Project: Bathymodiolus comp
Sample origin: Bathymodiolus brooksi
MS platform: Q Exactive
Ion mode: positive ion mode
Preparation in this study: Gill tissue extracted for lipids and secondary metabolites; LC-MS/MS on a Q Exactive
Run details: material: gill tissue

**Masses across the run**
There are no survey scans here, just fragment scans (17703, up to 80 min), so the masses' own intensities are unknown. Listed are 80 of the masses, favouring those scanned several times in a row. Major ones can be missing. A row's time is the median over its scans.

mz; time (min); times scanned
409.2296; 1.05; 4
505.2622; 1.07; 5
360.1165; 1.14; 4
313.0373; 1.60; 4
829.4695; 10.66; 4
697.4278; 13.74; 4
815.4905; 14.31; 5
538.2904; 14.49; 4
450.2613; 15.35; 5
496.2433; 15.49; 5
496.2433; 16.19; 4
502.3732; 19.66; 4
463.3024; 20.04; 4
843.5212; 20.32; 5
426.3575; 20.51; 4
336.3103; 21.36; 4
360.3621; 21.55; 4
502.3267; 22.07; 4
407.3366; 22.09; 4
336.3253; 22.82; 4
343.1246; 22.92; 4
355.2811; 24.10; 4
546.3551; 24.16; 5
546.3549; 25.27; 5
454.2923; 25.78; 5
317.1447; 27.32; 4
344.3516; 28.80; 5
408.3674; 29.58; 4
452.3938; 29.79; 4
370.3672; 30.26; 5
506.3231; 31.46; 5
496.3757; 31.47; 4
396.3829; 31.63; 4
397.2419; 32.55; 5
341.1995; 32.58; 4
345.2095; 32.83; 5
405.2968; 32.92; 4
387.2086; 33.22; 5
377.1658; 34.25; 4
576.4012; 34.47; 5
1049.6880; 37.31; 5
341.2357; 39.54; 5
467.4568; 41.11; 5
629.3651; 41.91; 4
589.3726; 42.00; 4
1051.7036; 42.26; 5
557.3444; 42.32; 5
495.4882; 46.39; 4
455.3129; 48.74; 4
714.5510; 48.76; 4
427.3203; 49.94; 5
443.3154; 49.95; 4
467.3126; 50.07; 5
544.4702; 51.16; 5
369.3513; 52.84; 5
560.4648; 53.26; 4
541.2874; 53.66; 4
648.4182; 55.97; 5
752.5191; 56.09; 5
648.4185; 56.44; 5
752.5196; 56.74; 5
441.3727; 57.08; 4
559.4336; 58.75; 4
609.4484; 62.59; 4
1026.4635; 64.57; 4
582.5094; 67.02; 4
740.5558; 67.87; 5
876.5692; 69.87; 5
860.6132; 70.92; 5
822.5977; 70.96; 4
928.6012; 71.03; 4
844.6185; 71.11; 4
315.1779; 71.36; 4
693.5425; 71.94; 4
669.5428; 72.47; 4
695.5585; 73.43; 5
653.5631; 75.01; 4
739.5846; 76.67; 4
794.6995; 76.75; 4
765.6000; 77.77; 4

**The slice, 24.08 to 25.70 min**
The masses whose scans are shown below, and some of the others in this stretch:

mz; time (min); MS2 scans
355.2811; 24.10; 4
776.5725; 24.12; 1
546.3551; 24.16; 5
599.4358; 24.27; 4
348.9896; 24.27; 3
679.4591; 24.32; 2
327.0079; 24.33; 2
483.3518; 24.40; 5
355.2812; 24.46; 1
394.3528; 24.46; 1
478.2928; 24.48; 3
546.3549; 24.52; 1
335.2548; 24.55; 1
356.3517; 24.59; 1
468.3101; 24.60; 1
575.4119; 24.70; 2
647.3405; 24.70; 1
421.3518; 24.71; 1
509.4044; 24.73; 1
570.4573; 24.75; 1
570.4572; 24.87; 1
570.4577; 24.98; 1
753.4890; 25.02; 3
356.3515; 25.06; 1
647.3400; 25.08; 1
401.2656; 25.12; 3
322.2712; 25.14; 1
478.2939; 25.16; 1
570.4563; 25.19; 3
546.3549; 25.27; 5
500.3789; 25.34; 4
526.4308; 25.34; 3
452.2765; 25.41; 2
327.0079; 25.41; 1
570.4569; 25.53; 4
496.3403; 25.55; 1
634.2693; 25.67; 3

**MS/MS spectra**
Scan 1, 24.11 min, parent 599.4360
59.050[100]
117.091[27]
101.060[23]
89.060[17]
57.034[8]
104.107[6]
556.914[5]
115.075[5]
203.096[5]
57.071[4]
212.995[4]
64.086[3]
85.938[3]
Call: [M+H]+ of C30H62O11; a weak lead is CC(O)COC(C)COC(C)COC(C)COC(C)COCC(C)OCC(C)OCC(C)OCC(C)OCC(C)O or something close to it. Class: Organooxygen compounds.
Assigned peaks:
m/z 57.034 C3H5O+
m/z 57.071 C4H9+
m/z 59.050 C3H7O+
m/z 89.060 C4H9O2+
m/z 101.060 C5H9O2+
m/z 115.075 C6H11O2+
m/z 117.091 C6H13O2+

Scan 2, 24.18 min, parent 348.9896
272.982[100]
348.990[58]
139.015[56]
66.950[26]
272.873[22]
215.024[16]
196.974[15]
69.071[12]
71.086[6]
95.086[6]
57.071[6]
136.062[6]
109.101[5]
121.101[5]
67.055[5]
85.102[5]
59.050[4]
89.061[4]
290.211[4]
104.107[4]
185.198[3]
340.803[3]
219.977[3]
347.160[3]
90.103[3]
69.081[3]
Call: Ion formula C9H18Cl3NaO4P+; adduct and structure open.

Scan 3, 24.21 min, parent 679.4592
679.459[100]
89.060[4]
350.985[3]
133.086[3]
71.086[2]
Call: [M+Na]+ of C33H68O12, probably PPG (11), CC(O)COC(C)COC(C)COC(C)COC(C)COC(C)COC(C)COC(C)COC(C)COC(C)COC(C)CO. Class: Organooxygen compounds. This ion alone may not settle the call.
Assigned peaks:
m/z 71.086 C5H11+
m/z 89.060 C4H9O2+
m/z 133.086 C6H13O3+
m/z 679.459 C33H68NaO12+ precursor

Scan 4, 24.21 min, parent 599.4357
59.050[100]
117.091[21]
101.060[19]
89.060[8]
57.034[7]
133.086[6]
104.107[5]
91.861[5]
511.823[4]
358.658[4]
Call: [M+H]+ of C30H62O11; a weak lead is CC(O)COC(C)COC(C)COC(C)COC(C)COCC(C)OCC(C)OCC(C)OCC(C)OCC(C)O or something close to it. Class: Organooxygen compounds.
Assigned peaks:
m/z 57.034 C3H5O+
m/z 59.050 C3H7O+
m/z 89.060 C4H9O2+
m/z 101.060 C5H9O2+
m/z 117.091 C6H13O2+
m/z 133.086 C6H13O3+

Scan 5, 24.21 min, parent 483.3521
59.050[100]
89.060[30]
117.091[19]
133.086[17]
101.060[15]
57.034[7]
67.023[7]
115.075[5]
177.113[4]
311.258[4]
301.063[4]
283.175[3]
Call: [M+H]+ of C24H50O9; probably PPG (8), CC(O)COC(C)COC(C)COC(C)COC(C)COC(C)COC(C)COC(C)CO or a near isomer. Class: Organooxygen compounds.
Assigned peaks:
m/z 57.034 C3H5O+
m/z 59.050 C3H7O+
m/z 89.060 C4H9O2+
m/z 101.060 C5H9O2+
m/z 115.075 C6H11O2+
m/z 117.091 C6H13O2+
m/z 133.086 C6H13O3+
Chance of each structure for C24H50O9 [M+H]+:
0.25 PPG (8), CC(O)COC(C)COC(C)COC(C)COC(C)COC(C)COC(C)COC(C)CO
0.12 CC(O)COC(C)COC(C)COC(C)COCC(C)OCC(C)OCC(C)OCC(C)O
0.63 none of these

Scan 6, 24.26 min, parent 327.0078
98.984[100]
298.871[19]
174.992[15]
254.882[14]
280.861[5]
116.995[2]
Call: Best ion formula, uncertain: C9H19Cl3O4P+. Class: Organic phosphoric acids and derivatives.
Chance of each structure for C9H18Cl3O4P [M+H]+:
0.22 Tris(1-chloro-2-propyl)phosphate, CC(CCl)OP(=O)(OC(C)CCl)OC(C)CCl
0.78 none of these

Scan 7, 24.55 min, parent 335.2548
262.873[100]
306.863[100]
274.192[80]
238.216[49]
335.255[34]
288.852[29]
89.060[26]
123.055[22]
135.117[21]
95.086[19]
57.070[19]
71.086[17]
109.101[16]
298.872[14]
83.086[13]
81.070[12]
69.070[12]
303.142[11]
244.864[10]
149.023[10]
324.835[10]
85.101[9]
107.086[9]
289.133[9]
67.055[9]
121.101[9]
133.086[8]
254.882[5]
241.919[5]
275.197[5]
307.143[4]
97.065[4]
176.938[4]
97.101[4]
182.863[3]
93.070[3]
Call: By mass alone: 135.117 C10H15+, 133.086 C6H13O3+, 123.055 C6H7N2O+, 121.101 C9H13+, 109.101 C8H13+, 107.086 C8H11+, 95.086 C7H11+, 89.060 C4H9O2+, 85.101 C6H13+, 83.086 C6H11+, 81.070 C6H9+, 71.086 C5H11+, 69.070 C5H9+, 67.055 C5H7+, 57.070 C4H9+. Commonly read as 89.060 (polyethylene glycol unit), though other structures fit.

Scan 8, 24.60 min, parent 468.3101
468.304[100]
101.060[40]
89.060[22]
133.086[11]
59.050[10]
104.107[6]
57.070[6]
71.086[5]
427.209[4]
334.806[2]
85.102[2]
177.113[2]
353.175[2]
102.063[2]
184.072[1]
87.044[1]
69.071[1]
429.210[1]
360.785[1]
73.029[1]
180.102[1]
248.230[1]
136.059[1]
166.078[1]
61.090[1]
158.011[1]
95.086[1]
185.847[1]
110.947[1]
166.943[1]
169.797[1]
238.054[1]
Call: By mass alone: 104.107 C5H14NO+, 101.060 C5H9O2+, 89.060 C4H9O2+, 71.086 C5H11+, 57.070 C4H9+. Commonly read as 89.060 (polyethylene glycol unit), though other structures fit.

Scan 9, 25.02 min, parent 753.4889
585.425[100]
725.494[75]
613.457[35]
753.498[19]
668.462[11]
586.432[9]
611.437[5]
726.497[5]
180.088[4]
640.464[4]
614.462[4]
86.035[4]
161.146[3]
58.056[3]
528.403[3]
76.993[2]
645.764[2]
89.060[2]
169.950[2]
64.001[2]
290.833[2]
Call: Ranked ion formulas (unconfirmed): C40H69N2O11+, score 0.19. Mass differences fit CO to 725.494.

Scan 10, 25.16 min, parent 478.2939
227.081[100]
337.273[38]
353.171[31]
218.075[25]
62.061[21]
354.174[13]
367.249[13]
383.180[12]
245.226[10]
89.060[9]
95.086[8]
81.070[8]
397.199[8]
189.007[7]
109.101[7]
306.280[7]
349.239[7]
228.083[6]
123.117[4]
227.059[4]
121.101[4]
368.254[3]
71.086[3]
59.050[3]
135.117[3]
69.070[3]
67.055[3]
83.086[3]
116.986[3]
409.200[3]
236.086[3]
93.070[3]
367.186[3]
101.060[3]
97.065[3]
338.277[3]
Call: Lipid: LPE 18:2 (C23H44NO7P, [M+H]+).
Assigned peaks:
m/z 62.061 C2H8NO+
m/z 81.070 C6H9+
m/z 89.060 C4H9O2+
m/z 95.086 C7H11+
m/z 109.101 C8H13+
m/z 123.117 C9H15+
m/z 245.226 C18H29+
m/z 306.280 C20H36NO+
m/z 349.239 C21H33O4+

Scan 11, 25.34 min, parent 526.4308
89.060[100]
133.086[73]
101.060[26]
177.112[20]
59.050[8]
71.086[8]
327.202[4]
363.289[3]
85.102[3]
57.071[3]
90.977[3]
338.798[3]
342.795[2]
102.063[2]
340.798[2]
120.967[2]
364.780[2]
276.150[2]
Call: Likely formula C27H56O8 ([M+NH4]+, ion C27H60NO8+). Class: Organooxygen compounds.
Assigned peaks:
m/z 59.050 C3H7O+
m/z 71.086 C5H11+
m/z 101.060 C5H9O2+
Chance of each structure for C27H56O8 [M+NH4]+:
0.19 CCCCCCCCCCCCCOCCOCCOCCOCCOCCOCCOCCO
0.10 CCCCCCCCCCCC(C)OCCOCCOCCOCCOCCOCCOCCO (in silico)
0.71 none of these

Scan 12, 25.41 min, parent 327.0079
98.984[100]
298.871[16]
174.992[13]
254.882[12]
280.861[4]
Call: Best ion formula, uncertain: C9H19Cl3O4P+. Class: Organic phosphoric acids and derivatives.
Chance of each structure for C9H18Cl3O4P [M+H]+:
0.22 Tris(1-chloro-2-propyl)phosphate, CC(CCl)OP(=O)(OC(C)CCl)OC(C)CCl
0.78 none of these

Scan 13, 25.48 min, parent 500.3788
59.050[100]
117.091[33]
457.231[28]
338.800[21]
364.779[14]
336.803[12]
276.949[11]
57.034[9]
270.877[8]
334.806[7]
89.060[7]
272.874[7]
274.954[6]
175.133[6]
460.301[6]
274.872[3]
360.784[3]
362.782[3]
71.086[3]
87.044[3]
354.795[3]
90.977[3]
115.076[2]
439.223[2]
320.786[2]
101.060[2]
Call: PPG (8), CC(O)COC(C)COC(C)COC(C)COC(C)COC(C)COC(C)COC(C)CO or a close isomer (C24H50O9, [M+NH4]+). Class: Organooxygen compounds.
Assigned peaks:
m/z 57.034 C3H5O+
m/z 59.050 C3H7O+
m/z 89.060 C4H9O2+
m/z 117.091 C6H13O2+
m/z 175.133 C9H19O3+
Chance of each structure for C24H50O9 [M+NH4]+:
0.36 PPG (8), CC(O)COC(C)COC(C)COC(C)COC(C)COC(C)COC(C)COC(C)CO
0.10 CC(O)COC(C)COC(C)COC(C)COCC(C)OCC(C)OCC(C)OCC(C)O
0.54 none of these

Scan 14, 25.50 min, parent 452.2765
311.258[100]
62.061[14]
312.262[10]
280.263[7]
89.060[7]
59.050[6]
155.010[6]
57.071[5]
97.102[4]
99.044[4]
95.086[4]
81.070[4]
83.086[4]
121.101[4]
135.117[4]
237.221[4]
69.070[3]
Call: lysophosphatidylethanolamine; LPE 16:1; C21H42NO7P; [M+H]+. Double-bond position and branching are not determined.
Assigned peaks:
m/z 57.071 C4H9+
m/z 59.050 C3H7O+
m/z 62.061 C2H8NO+
m/z 89.060 C4H9O2+
m/z 97.102 C7H13+
m/z 155.010 C3H8O5P+
m/z 280.263 C18H34NO+

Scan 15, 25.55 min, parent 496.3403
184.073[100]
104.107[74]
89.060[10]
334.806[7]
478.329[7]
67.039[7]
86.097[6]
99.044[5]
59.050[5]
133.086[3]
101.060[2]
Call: [M+H]+ of LPC 16:0, C24H50NO7P (rule-based lipid annotation).
Assigned peaks:
m/z 59.050 C3H7O+
m/z 86.097 C5H12N+
m/z 99.044 C5H7O2+
m/z 104.107 C5H14NO+
m/z 184.073 C5H15NO4P+

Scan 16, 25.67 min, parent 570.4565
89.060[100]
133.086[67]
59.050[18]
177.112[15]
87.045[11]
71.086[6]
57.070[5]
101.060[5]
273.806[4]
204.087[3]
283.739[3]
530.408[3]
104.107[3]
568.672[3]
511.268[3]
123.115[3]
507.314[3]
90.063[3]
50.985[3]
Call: Best ion formula, uncertain: C29H64NO9+.
Assigned peaks:
m/z 57.070 C4H9+
m/z 59.050 C3H7O+
m/z 71.086 C5H11+
m/z 87.045 C4H7O2+
m/z 89.060 C4H9O2+
m/z 101.060 C5H9O2+
m/z 133.086 C6H13O3+
m/z 177.112 C8H17O4+
Chance of each structure for C29H60O9 [M+NH4]+:
0.13 CCCCCCCCCCCCCOCCOCCOCCOCCOCCOCCOCCOCCO
0.04 CCCCCCCCCCCCOCC(C)OCCOCCOCCOCCOCCOCCOCCO
0.83 none of these

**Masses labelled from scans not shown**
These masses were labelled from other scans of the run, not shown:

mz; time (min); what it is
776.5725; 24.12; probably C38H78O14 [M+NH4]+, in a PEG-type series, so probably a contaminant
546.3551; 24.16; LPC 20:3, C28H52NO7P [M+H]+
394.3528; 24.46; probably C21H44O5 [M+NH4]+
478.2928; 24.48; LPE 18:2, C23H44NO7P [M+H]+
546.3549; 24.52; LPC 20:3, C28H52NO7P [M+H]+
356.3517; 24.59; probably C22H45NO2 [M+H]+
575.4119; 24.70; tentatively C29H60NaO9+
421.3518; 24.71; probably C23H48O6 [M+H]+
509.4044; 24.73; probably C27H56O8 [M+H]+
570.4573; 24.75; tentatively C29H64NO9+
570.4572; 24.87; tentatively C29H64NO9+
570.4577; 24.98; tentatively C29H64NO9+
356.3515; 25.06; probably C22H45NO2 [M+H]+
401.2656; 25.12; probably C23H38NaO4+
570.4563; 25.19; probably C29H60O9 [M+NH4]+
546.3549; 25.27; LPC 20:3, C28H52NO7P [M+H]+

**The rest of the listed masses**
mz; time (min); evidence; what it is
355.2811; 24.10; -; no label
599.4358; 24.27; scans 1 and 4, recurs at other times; tentatively CC(O)COC(C)COC(C)COC(C)COC(C)COCC(C)OCC(C)OCC(C)OCC(C)OCC(C)O or an isomer, C30H62O11 [M+H]+, usually a lab contaminant (perhaps background, or a peak's tail)
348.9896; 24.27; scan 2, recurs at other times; probably C9H18Cl3NaO4P+ (perhaps background, or a peak's tail)
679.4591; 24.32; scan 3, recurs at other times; likely PPG (11), C33H68O12 [M+Na]+, usually a lab contaminant (perhaps background, or a peak's tail)
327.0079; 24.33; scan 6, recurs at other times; tentatively C9H19Cl3O4P+ (perhaps background, or a peak's tail)
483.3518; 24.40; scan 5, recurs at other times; likely PPG (8) or an isomer, C24H50O9 [M+H]+, usually a lab contaminant (perhaps background, or a peak's tail)
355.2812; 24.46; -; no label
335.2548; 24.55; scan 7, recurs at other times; no label (perhaps background, or a peak's tail)
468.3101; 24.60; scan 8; no label
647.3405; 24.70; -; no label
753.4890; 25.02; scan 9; no label
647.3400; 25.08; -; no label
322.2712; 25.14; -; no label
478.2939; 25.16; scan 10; LPE 18:2, C23H44NO7P [M+H]+
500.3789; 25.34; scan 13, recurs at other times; PPG (8) or an isomer, C24H50O9 [M+NH4]+, usually a lab contaminant (perhaps background, or a peak's tail)
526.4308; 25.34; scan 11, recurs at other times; probably C27H56O8 [M+NH4]+ (perhaps background, or a peak's tail)
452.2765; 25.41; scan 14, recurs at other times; LPE 16:1, C21H42NO7P [M+H]+ (perhaps background, or a peak's tail)
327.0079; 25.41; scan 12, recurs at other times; tentatively C9H19Cl3O4P+ (perhaps background, or a peak's tail)
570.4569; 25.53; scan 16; tentatively C29H64NO9+
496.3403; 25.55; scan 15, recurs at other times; LPC 16:0, C24H50NO7P [M+H]+ (perhaps background, or a peak's tail)
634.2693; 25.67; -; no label